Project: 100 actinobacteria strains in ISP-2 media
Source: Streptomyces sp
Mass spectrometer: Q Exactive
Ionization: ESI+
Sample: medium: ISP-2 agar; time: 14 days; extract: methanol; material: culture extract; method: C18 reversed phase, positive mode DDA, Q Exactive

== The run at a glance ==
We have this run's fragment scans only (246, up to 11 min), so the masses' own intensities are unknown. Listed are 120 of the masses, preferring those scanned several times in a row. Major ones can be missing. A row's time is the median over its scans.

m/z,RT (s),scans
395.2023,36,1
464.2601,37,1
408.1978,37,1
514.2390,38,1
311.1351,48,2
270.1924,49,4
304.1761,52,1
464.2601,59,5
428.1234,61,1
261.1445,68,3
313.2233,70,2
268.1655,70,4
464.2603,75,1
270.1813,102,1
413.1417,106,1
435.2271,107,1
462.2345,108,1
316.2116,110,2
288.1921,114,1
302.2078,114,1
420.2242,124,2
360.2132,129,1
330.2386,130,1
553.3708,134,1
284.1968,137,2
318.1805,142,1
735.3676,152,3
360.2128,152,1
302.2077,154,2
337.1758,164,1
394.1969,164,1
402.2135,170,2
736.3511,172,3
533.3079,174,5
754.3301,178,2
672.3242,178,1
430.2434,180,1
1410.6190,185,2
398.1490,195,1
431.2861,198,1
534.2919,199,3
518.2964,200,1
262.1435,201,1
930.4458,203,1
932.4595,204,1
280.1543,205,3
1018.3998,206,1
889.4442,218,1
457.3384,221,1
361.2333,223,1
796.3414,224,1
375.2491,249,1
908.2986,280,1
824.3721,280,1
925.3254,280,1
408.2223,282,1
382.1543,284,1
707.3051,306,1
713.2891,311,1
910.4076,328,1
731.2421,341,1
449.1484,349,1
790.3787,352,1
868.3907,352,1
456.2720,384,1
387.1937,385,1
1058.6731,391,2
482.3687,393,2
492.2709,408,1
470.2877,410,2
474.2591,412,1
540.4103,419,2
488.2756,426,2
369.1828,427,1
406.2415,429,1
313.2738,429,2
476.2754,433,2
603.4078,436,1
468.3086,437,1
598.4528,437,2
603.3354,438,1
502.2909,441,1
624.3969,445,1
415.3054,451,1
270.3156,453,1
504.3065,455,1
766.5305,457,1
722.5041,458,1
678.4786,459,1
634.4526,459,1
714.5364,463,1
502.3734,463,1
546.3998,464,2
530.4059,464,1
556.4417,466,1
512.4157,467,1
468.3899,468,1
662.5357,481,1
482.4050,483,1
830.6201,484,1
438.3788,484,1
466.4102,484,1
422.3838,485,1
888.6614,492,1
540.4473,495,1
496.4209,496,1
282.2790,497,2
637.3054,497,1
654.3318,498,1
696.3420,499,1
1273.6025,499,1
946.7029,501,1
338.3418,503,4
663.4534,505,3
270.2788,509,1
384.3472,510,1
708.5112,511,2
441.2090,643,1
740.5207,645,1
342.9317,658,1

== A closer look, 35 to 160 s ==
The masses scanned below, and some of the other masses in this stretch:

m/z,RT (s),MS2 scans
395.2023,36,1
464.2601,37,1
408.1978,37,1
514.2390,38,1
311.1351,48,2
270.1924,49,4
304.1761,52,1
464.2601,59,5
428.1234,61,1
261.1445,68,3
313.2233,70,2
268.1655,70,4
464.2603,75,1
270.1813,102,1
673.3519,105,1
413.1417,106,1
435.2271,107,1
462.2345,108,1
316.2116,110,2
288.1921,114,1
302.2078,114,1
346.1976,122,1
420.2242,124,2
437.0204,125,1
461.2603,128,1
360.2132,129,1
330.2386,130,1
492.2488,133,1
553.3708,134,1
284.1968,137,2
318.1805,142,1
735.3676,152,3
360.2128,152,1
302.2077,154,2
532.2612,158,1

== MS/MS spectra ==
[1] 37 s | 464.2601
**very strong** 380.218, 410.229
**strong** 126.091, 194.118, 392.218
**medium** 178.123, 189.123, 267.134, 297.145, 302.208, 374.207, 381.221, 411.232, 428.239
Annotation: Likely formula C20H37N3O9 ([M+H]+, ion C20H38N3O9+). A better scan would help confirm this.
Annotated peaks: 428.239: C20H34N3O7+ (2 H2O lost); 410.229: C20H32N3O6+ (3 H2O lost); 392.218: C20H30N3O5+; 380.218: C19H30N3O5+; 374.207: C20H28N3O4+; 302.208: C14H28N3O4+; 194.118: C11H16NO2+; 189.123: C8H17N2O3+; 178.123: C11H16NO+; 126.091: C7H12NO+

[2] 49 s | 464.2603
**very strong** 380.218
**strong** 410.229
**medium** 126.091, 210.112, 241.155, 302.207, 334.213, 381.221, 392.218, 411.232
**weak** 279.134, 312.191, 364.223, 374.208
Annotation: Likely formula C20H37N3O9 ([M+H]+, ion C20H38N3O9+).
Annotated peaks: 410.229: C20H32N3O6+ (3 H2O lost); 392.218: C20H30N3O5+; 380.218: C19H30N3O5+; 364.223: C19H30N3O4+; 334.213: C18H28N3O3+; 302.207: C14H28N3O4+; 241.155: C12H21N2O3+; 210.112: C11H16NO3+; 126.091: C7H12NO+

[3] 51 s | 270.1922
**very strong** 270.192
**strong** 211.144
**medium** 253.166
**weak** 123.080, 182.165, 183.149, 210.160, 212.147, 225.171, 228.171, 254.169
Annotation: Likely formula C12H23N5O2 ([M+H]+, ion C12H24N5O2+).
Annotated peaks: 270.192: C12H24N5O2+ precursor; 253.166: C12H21N4O2+ (NH3 lost); 211.144: C11H19N2O2+ (CH5N3 lost); 210.160: C11H20N3O+ (CH4N2O lost); 183.149: C10H19N2O+ (C2H5N3O lost)
Candidates for C12H23N5O2 [M+H]+, with the chance of each: cyclo(L-Leu-Arg), CC(C)CC1NC(=O)C(CCCNC(=N)N)NC1=O (43%); CCC(C)C1NC(=O)C(CCCNC(=N)N)NC1=O (in silico) (4%); none of these (53%)

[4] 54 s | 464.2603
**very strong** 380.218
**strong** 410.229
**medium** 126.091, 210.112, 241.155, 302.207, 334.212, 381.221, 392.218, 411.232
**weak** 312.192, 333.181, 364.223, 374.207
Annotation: Likely formula C20H37N3O9 ([M+H]+, ion C20H38N3O9+).
Annotated peaks: 410.229: C20H32N3O6+ (3 H2O lost); 392.218: C20H30N3O5+; 380.218: C19H30N3O5+; 374.207: C20H28N3O4+; 364.223: C19H30N3O4+; 334.212: C18H28N3O3+; 312.192: C15H26N3O4+; 302.207: C14H28N3O4+; 241.155: C12H21N2O3+; 210.112: C11H16NO3+; 126.091: C7H12NO+

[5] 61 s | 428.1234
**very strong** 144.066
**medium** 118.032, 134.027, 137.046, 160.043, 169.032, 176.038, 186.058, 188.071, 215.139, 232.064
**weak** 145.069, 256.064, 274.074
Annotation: Likely formula C16H21N5O7S ([M+H]+, ion C16H22N5O7S+).
Annotated peaks: 215.139: C10H19N2O3+; 188.071: C11H10NO2+; 186.058: C8H12NO2S+; 176.038: C6H10NO3S+; 169.032: C8H9O2S+; 160.043: C6H10NO2S+; 144.066: C6H10NO3+; 137.046: C5H5N4O+; 134.027: C4H8NO2S+; 118.032: C4H8NOS+
Candidates for C16H21N5O7S [M+H]+, with the chance of each: CC(=O)NC(CCSCC1OC(n2cnc3c(O)ncnc32)C(O)C1O)C(=O)O (in silico) (22%); none of these (78%)

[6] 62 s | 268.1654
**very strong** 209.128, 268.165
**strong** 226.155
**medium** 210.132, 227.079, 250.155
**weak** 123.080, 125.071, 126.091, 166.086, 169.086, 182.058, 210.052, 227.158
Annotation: Likely formula C13H21N3O3 ([M+H]+, ion C13H22N3O3+).
Annotated peaks: 268.165: C13H22N3O3+ precursor; 250.155: C13H20N3O2+ (H2O lost); 226.155: C11H20N3O2+ (C2H2O lost); 209.128: C11H17N2O2+ (C2H5NO lost)
Candidates for C13H21N3O3 [M+H]+, with the chance of each: CC(=O)NCCCCC1NC(=O)C2CCCN2C1=O (in silico) (21%); none of these (79%)

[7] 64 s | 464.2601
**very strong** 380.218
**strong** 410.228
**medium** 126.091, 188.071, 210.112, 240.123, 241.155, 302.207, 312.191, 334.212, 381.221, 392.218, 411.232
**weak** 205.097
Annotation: Likely formula C20H37N3O9 ([M+H]+, ion C20H38N3O9+).
Annotated peaks: 410.228: C20H32N3O6+ (3 H2O lost); 392.218: C20H30N3O5+; 380.218: C19H30N3O5+; 334.212: C18H28N3O3+; 312.191: C15H26N3O4+; 302.207: C14H28N3O4+; 241.155: C12H21N2O3+; 240.123: C12H18NO4+; 210.112: C11H16NO3+; 205.097: C11H13N2O2+; 188.071: C11H10NO2+; 126.091: C7H12NO+

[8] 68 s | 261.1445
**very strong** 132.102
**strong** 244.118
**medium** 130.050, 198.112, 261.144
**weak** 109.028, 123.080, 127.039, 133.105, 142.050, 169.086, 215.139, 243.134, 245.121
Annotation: [M+H]+ of C11H20N2O5; a weak lead is gamma-Glutamylleucine, CC(C)CC(NC(=O)CCC(N)C(=O)O)C(=O)O or something close to it. Class: Carboxylic acids and derivatives.
Annotated peaks: 261.144: C11H21N2O5+ precursor; 244.118: C11H18NO5+ (NH3 lost); 198.112: C10H16NO3+ (CH5NO2 lost); 132.102: C6H14NO2+; 130.050: C5H8NO3+

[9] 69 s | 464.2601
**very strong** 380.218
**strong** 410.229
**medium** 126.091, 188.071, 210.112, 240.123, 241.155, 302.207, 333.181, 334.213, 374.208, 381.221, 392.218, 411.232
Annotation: Likely formula C20H37N3O9 ([M+H]+, ion C20H38N3O9+).
Annotated peaks: 410.229: C20H32N3O6+ (3 H2O lost); 392.218: C20H30N3O5+; 380.218: C19H30N3O5+; 374.208: C20H28N3O4+; 334.213: C18H28N3O3+; 333.181: C18H25N2O4+; 302.207: C14H28N3O4+; 241.155: C12H21N2O3+; 240.123: C12H18NO4+; 210.112: C11H16NO3+; 188.071: C11H10NO2+; 126.091: C7H12NO+

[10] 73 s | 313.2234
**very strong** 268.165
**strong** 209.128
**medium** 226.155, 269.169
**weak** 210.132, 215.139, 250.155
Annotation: Formula candidates: C15H29N4O3+ 0.67. If right, neutral C15H28N4O3, [M+H]+. If C15H29N4O3+: fragments: 268.165 C13H22N3O3+, 226.155 C11H20N3O2+, 209.128 C11H17N2O2+. Neutral losses: C2H7N to 268.165.

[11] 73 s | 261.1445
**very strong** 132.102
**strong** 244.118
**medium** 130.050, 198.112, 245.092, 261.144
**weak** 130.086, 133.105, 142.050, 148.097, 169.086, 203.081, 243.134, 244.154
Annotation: [M+H]+ of C11H20N2O5; a weak lead is gamma-Glutamylleucine, CC(C)CC(NC(=O)CCC(N)C(=O)O)C(=O)O or something close to it.
Annotated peaks: 261.144: C11H21N2O5+ precursor; 244.118: C11H18NO5+ (NH3 lost); 198.112: C10H16NO3+ (CH5NO2 lost); 132.102: C6H14NO2+; 130.050: C5H8NO3+

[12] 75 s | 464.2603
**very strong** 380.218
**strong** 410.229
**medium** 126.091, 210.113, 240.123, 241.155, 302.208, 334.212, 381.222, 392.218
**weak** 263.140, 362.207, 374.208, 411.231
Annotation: Likely formula C20H37N3O9 ([M+H]+, ion C20H38N3O9+).
Annotated peaks: 410.229: C20H32N3O6+ (3 H2O lost); 392.218: C20H30N3O5+; 380.218: C19H30N3O5+; 374.208: C20H28N3O4+; 362.207: C19H28N3O4+; 334.212: C18H28N3O3+; 302.208: C14H28N3O4+; 241.155: C12H21N2O3+; 240.123: C12H18NO4+; 210.113: C11H16NO3+; 126.091: C7H12NO+

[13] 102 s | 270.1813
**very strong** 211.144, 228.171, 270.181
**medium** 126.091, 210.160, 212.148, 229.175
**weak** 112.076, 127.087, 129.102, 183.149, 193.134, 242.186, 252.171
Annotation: Likely formula C13H23N3O3 ([M+H]+, ion C13H24N3O3+).
Annotated peaks: 270.181: C13H24N3O3+ precursor; 242.186: C12H24N3O2+ (CO lost); 228.171: C11H22N3O2+ (C2H2O lost); 211.144: C11H19N2O2+ (C2H5NO lost); 210.160: C11H20N3O+ (C2H4O2 lost); 183.149: C10H19N2O+ (C3H5NO2 lost); 126.091: C7H12NO+
Candidates for C13H23N3O3 [M+H]+, with the chance of each: CC(=O)NCCCCC1NC(=O)C(C(C)C)NC1=O (in silico) (16%); none of these (84%)

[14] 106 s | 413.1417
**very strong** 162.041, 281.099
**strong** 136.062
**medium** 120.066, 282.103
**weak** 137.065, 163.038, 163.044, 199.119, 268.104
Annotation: [M+H]+ of N6-Threonylcarbamoyladenosine (C15H20N6O8); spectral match. C1(CO)OC(n2cnc3c(NC(=O)NC(C(=O)O)C(C)O)ncnc32)C(O)C1O.
Annotated peaks: 281.099: C10H13N6O4+ (piece *n1cnc2c(NC(=O)NC(C(=O)O)C(C)O)ncnc21); 162.041: C6H4N5O+; 136.062: C5H6N5+ protonated adenine; 120.066: C4H10NO3+ (piece *NC(C(=O)O)C(C)O)

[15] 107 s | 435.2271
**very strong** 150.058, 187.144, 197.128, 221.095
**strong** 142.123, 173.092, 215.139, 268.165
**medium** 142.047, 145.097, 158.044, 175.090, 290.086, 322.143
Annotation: Likely formula C18H34N4O6S ([M+H]+, ion C18H35N4O6S+).
Annotated peaks: 322.143: C12H24N3O5S+; 268.165: C13H22N3O3+; 215.139: C10H19N2O3+; 197.128: C10H17N2O2+; 187.144: C9H19N2O2+; 175.090: C7H15N2OS+; 173.092: C7H13N2O3+; 158.044: C6H8NO4+; 150.058: C5H12NO2S+; 145.097: C6H13N2O2+; 142.123: C8H16NO+

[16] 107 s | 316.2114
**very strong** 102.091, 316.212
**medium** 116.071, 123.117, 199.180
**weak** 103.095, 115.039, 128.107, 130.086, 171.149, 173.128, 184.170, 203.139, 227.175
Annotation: Likely formula C16H29NO5 ([M+H]+, ion C16H30NO5+).
Annotated peaks: 316.212: C16H30NO5+ precursor; 130.086: C6H12NO2+; 123.117: C9H15+; 116.071: C5H10NO2+; 102.091: C5H12NO+
Candidates for C16H29NO5 [M+H]+, with the chance of each: COC(=O)CCC(=O)OCCN1C(C)(C)CC(O)CC1(C)C (11%); CC1(C)CC(OC(=O)CCCC(=O)O)CC(C)(C)N1CCO (in silico) (3%); COC(=O)CCC(=O)OC1CC(C)(C)N(CCO)C(C)(C)C1 (in silico) (3%); none of these (83%)

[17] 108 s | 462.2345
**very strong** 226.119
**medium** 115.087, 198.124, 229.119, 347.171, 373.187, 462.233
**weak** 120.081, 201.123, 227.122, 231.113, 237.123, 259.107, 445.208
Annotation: Likely formula C22H31N5O6 ([M+H]+, ion C22H32N5O6+). Class: Polypeptides.
Annotated peaks: 462.233: C22H32N5O6+ precursor; 373.187: C19H25N4O4+ (C3H7NO2 lost); 347.171: C17H23N4O4+; 259.107: C14H15N2O3+; 229.119: C10H17N2O4+; 226.119: C10H16N3O3+; 201.123: C9H17N2O3+; 198.124: C9H16N3O2+; 115.087: C5H11N2O+
Candidates for C22H31N5O6 [M+H]+, with the chance of each: CC(NC(=O)C(Cc1ccccc1)NC(=O)C(CCC(N)=O)NC(=O)C1CCCN1)C(=O)O (in silico) (23%); none of these (77%)

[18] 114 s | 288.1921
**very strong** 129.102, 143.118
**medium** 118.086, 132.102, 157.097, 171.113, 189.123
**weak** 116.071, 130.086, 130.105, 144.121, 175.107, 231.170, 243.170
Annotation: Likely formula C13H25N3O4 ([M+H]+, ion C13H26N3O4+).
Annotated peaks: 189.123: C8H17N2O3+ (C5H9NO lost); 171.113: C8H15N2O2+; 157.097: C7H13N2O2+; 143.118: C7H15N2O+; 132.102: C6H14NO2+; 129.102: C6H13N2O+; 118.086: C5H12NO2+

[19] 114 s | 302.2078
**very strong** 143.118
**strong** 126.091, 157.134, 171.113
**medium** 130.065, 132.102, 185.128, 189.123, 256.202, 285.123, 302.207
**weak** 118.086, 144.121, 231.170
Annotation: Likely formula C14H27N3O4 ([M+H]+, ion C14H28N3O4+).
Annotated peaks: 302.207: C14H28N3O4+ precursor; 256.202: C13H26N3O2+ (CH2O2 lost); 231.170: C11H23N2O3+ (C3H5NO lost); 189.123: C8H17N2O3+; 185.128: C9H17N2O2+; 171.113: C8H15N2O2+; 157.134: C8H17N2O+; 143.118: C7H15N2O+; 132.102: C6H14NO2+; 130.065: C9H8N+; 126.091: C7H12NO+

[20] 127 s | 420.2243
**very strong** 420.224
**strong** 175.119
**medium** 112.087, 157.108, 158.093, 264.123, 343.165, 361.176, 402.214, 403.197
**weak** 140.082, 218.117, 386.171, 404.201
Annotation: Likely formula C20H29N5O5 ([M+H]+, ion C20H30N5O5+). Class: Carboxylic acids and derivatives.
Annotated peaks: 420.224: C20H30N5O5+ precursor; 403.197: C20H27N4O5+ (NH3 lost); 402.214: C20H28N5O4+ (H2O lost); 361.176: C19H25N2O5+ (CH5N3 lost); 343.165: C19H23N2O4+ (CH7N3O lost); 264.123: C14H18NO4+; 218.117: C13H16NO2+; 175.119: C6H15N4O2+; 158.093: C6H12N3O2+; 157.108: C6H13N4O+; 140.082: C6H10N3O+; 112.087: C5H10N3+

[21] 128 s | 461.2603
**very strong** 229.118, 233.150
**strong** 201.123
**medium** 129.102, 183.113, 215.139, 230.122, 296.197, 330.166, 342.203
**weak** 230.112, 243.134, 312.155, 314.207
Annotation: Likely formula C20H36N4O8 ([M+H]+, ion C20H37N4O8+).
Annotated peaks: 342.203: C16H28N3O5+; 330.166: C14H24N3O6+; 314.207: C15H28N3O4+; 312.155: C14H22N3O5+; 296.197: C15H26N3O3+; 243.134: C11H19N2O4+; 233.150: C10H21N2O4+; 230.112: C9H16N3O4+; 229.118: C10H17N2O4+; 215.139: C10H19N2O3+; 201.123: C9H17N2O3+; 183.113: C9H15N2O2+; 129.102: C6H13N2O+

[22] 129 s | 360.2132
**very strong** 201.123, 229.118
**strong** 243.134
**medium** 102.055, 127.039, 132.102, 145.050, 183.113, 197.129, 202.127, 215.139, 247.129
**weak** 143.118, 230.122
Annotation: Likely formula C16H29N3O6 ([M+H]+, ion C16H30N3O6+).
Annotated peaks: 247.129: C10H19N2O5+; 243.134: C11H19N2O4+; 229.118: C10H17N2O4+; 215.139: C10H19N2O3+; 201.123: C9H17N2O3+; 197.129: C10H17N2O2+; 183.113: C9H15N2O2+; 145.050: C6H9O4+; 143.118: C7H15N2O+; 132.102: C6H14NO2+; 127.039: C6H7O3+; 102.055: C4H8NO2+

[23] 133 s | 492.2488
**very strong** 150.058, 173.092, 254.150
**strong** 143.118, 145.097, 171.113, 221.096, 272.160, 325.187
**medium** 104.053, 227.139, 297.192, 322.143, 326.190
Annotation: Likely formula C20H37N5O7S ([M+H]+, ion C20H38N5O7S+).
Annotated peaks: 325.187: C15H25N4O4+; 322.143: C12H24N3O5S+; 272.160: C12H22N3O4+; 254.150: C12H20N3O3+; 227.139: C11H19N2O3+; 173.092: C7H13N2O3+; 171.113: C8H15N2O2+; 150.058: C5H12NO2S+; 145.097: C6H13N2O2+; 143.118: C7H15N2O+; 104.053: C4H10NS+
Candidates for C20H37N5O7S [M+H]+, with the chance of each: CSCCC(NC(=O)C(C)NC(=O)C(NC(=O)C(N)CCCCNC(C)=O)C(C)O)C(=O)O (in silico) (10%); CSCCC(NC(=O)C(C)NC(=O)C(CCCCNC(C)=O)NC(=O)C(N)C(C)O)C(=O)O (in silico) (5%); none of these (85%)

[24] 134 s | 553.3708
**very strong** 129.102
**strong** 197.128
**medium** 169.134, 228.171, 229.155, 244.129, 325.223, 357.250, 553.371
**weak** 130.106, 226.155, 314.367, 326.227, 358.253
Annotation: Likely formula C27H48N6O6 ([M+H]+, ion C27H49N6O6+). Class: Polypeptides.
Annotated peaks: 553.371: C27H49N6O6+ precursor; 357.250: C17H33N4O4+; 325.223: C16H29N4O3+; 244.129: C10H18N3O4+; 229.155: C11H21N2O3+; 228.171: C11H22N3O2+; 226.155: C11H20N3O2+; 197.128: C10H17N2O2+; 169.134: C9H17N2O+; 129.102: C6H13N2O+
Candidates for C27H48N6O6 [M+H]+, with the chance of each: CCC(C)C(NC(=O)C1CCCN1C(=O)C(CCCCN)NC(=O)C(NC(=O)C1CCCN1)C(C)C)C(=O)O (in silico) (11%); CCCC(NC(=O)C1CCCN1)C(=O)NC(CCCCN)C(=O)NC(CC(C)C)C(=O)N1CCCC1C(=O)O (in silico) (3%); CC(C)CC(NC(=O)C1CCCN1C(=O)C(CCCCN)NC(=O)C(NC(=O)C1CCCN1)C(C)C)C(=O)O (in silico) (3%); none of these (83%)

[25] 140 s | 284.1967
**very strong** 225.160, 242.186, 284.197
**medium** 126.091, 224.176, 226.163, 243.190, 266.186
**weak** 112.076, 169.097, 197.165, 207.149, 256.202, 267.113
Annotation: Likely formula C14H25N3O3 ([M+H]+, ion C14H26N3O3+).
Annotated peaks: 284.197: C14H26N3O3+ precursor; 266.186: C14H24N3O2+ (H2O lost); 242.186: C12H24N3O2+ (C2H2O lost); 225.160: C12H21N2O2+ (C2H5NO lost); 224.176: C12H22N3O+ (C2H4O2 lost); 197.165: C11H21N2O+ (C3H5NO2 lost); 126.091: C7H12NO+
Candidates for C14H25N3O3 [M+H]+, with the chance of each: CC(=O)NCCCCC1NC(=O)C(CC(C)C)NC1=O (in silico) (13%); none of these (87%)

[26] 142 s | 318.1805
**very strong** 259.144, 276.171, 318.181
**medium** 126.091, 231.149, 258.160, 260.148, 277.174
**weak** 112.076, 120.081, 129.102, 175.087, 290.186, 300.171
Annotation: Likely formula C17H23N3O3 ([M+H]+, ion C17H24N3O3+). Class: Carboxylic acids and derivatives.
Annotated peaks: 318.181: C17H24N3O3+ precursor; 276.171: C15H22N3O2+ (C2H2O lost); 259.144: C15H19N2O2+ (C2H5NO lost); 258.160: C15H20N3O+ (C2H4O2 lost); 231.149: C14H19N2O+ (C3H5NO2 lost); 126.091: C7H12NO+
Candidates for C17H23N3O3 [M+H]+, with the chance of each: CC(=O)NCCCCC1NC(=O)C(Cc2ccccc2)NC1=O (in silico) (17%); none of these (83%)

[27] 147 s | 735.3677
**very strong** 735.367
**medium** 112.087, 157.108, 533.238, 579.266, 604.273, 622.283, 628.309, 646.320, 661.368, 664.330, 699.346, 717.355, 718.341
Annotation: Neutral losses: NH3 to 718.341, H2O to 717.355, 2 H2O to 699.346, C2H2O3 to 661.368.

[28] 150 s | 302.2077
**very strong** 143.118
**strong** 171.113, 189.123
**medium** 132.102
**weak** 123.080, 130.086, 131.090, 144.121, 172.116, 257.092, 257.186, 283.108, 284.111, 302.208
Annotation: Likely formula C14H27N3O4 ([M+H]+, ion C14H28N3O4+).
Annotated peaks: 302.208: C14H28N3O4+ precursor; 189.123: C8H17N2O3+; 171.113: C8H15N2O2+; 143.118: C7H15N2O+; 132.102: C6H14NO2+
Candidates for C14H27N3O4 [M+H]+, with the chance of each: Gly-Leu-Leu, CC(C)CC(NC(=O)C(CC(C)C)NC(=O)CN)C(=O)O (7%); Gly-Leu-Ile, CCC(C)C(NC(=O)C(CC(C)C)NC(=O)CN)C(=O)O (6%); CC(C)CC(N)C(=O)NCC(=O)NC(CC(C)C)C(=O)O (5%); none of these (82%)

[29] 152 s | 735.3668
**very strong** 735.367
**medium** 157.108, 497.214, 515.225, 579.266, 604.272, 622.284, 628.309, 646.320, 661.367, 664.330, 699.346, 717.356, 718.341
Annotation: Formula candidates: C32H55N4O15+ 0.52. If right, neutral C32H54N4O15, [M+H]+. If C32H55N4O15+: fragments: 718.341 C32H52N3O15+, 717.356 C32H53N4O14+, 699.346 C32H51N4O13+, 664.330 C29H50N3O14+, 661.367 C30H53N4O12+, 646.320 C29H48N3O13+, 628.309 C29H46N3O12+, 579.266 C26H43O14+, 515.225 C23H35N2O11+, 497.214 C23H33N2O10+, 157.108 C6H13N4O+. Neutral losses: NH3 to 718.341, H2O to 717.356, 2 H2O to 699.346, C2H2O3 to 661.367.

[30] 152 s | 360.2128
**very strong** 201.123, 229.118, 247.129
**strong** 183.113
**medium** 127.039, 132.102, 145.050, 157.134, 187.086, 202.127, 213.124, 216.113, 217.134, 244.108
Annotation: Likely formula C16H29N3O6 ([M+H]+, ion C16H30N3O6+).
Annotated peaks: 247.129: C10H19N2O5+; 244.108: C13H14N3O2+; 229.118: C10H17N2O4+; 217.134: C13H17N2O+; 213.124: C10H17N2O3+; 201.123: C9H17N2O3+; 187.086: C11H11N2O+; 183.113: C9H15N2O2+; 157.134: C8H17N2O+; 145.050: C6H9O4+; 132.102: C6H14NO2+; 127.039: C6H7O3+

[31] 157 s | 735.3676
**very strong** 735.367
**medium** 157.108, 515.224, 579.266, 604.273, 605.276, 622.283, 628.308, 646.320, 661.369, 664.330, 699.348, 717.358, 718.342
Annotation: Tentative composition C33H51N8O11+. This ion alone may not settle the call.
Annotated peaks: 735.367: C33H51N8O11+ precursor; 718.342: C33H48N7O11+ (NH3 lost); 717.358: C33H49N8O10+ (H2O lost); 699.348: C33H47N8O9+ (2 H2O lost); 664.330: C30H46N7O10+ (C3H5NO lost); 661.369: C31H49N8O8+ (C2H2O3 lost); 646.320: C30H44N7O9+ (C3H7NO2 lost); 628.308: C30H42N7O8+; 622.283: C27H40N7O10+; 579.266: C27H39N4O10+; 157.108: C6H13N4O+

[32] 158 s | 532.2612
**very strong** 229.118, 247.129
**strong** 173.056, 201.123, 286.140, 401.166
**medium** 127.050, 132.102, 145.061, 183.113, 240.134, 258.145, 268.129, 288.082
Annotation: Likely formula C22H37N5O10 ([M+H]+, ion C22H38N5O10+).
Annotated peaks: 401.166: C16H25N4O8+; 286.140: C12H20N3O5+; 268.129: C12H18N3O4+; 258.145: C11H20N3O4+; 247.129: C10H19N2O5+; 240.134: C11H18N3O3+; 229.118: C10H17N2O4+; 201.123: C9H17N2O3+; 183.113: C9H15N2O2+; 173.056: C6H9N2O4+; 145.061: C5H9N2O3+; 132.102: C6H14NO2+; 127.050: C5H7N2O2+

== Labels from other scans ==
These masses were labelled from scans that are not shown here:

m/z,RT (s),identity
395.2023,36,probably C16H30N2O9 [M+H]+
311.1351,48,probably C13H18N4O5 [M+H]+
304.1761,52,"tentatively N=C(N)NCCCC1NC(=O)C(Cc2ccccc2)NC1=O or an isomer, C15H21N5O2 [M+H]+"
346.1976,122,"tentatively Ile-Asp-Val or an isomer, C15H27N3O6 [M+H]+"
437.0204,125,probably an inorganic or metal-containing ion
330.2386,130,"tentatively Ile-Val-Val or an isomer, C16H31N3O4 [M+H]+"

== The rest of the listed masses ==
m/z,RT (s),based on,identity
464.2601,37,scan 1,probably C20H37N3O9 [M+H]+
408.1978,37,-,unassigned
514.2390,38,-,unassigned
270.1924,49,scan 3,probably C12H23N5O2 [M+H]+
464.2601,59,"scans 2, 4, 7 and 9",probably C20H37N3O9 [M+H]+
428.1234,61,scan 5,probably C16H21N5O7S [M+H]+
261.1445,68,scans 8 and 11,"tentatively gamma-Glutamylleucine or an isomer, C11H20N2O5 [M+H]+"
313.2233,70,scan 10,unassigned
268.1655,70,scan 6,probably C13H21N3O3 [M+H]+
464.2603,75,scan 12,probably C20H37N3O9 [M+H]+
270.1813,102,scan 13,probably C13H23N3O3 [M+H]+
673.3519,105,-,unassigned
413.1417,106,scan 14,"putatively N6-Threonylcarbamoyladenosine, C15H20N6O8 [M+H]+"
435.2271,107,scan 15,probably C18H34N4O6S [M+H]+
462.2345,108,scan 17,probably C22H31N5O6 [M+H]+
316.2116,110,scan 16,probably C16H29NO5 [M+H]+
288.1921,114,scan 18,probably C13H25N3O4 [M+H]+
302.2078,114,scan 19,probably C14H27N3O4 [M+H]+
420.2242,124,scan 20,probably C20H29N5O5 [M+H]+
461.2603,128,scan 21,probably C20H36N4O8 [M+H]+
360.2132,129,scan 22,probably C16H29N3O6 [M+H]+
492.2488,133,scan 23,probably C20H37N5O7S [M+H]+
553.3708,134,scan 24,probably C27H48N6O6 [M+H]+
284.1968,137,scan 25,probably C14H25N3O3 [M+H]+
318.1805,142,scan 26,probably C17H23N3O3 [M+H]+
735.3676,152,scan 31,tentatively C33H51N8O11+
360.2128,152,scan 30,probably C16H29N3O6 [M+H]+
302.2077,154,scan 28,probably C14H27N3O4 [M+H]+
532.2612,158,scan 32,probably C22H37N5O10 [M+H]+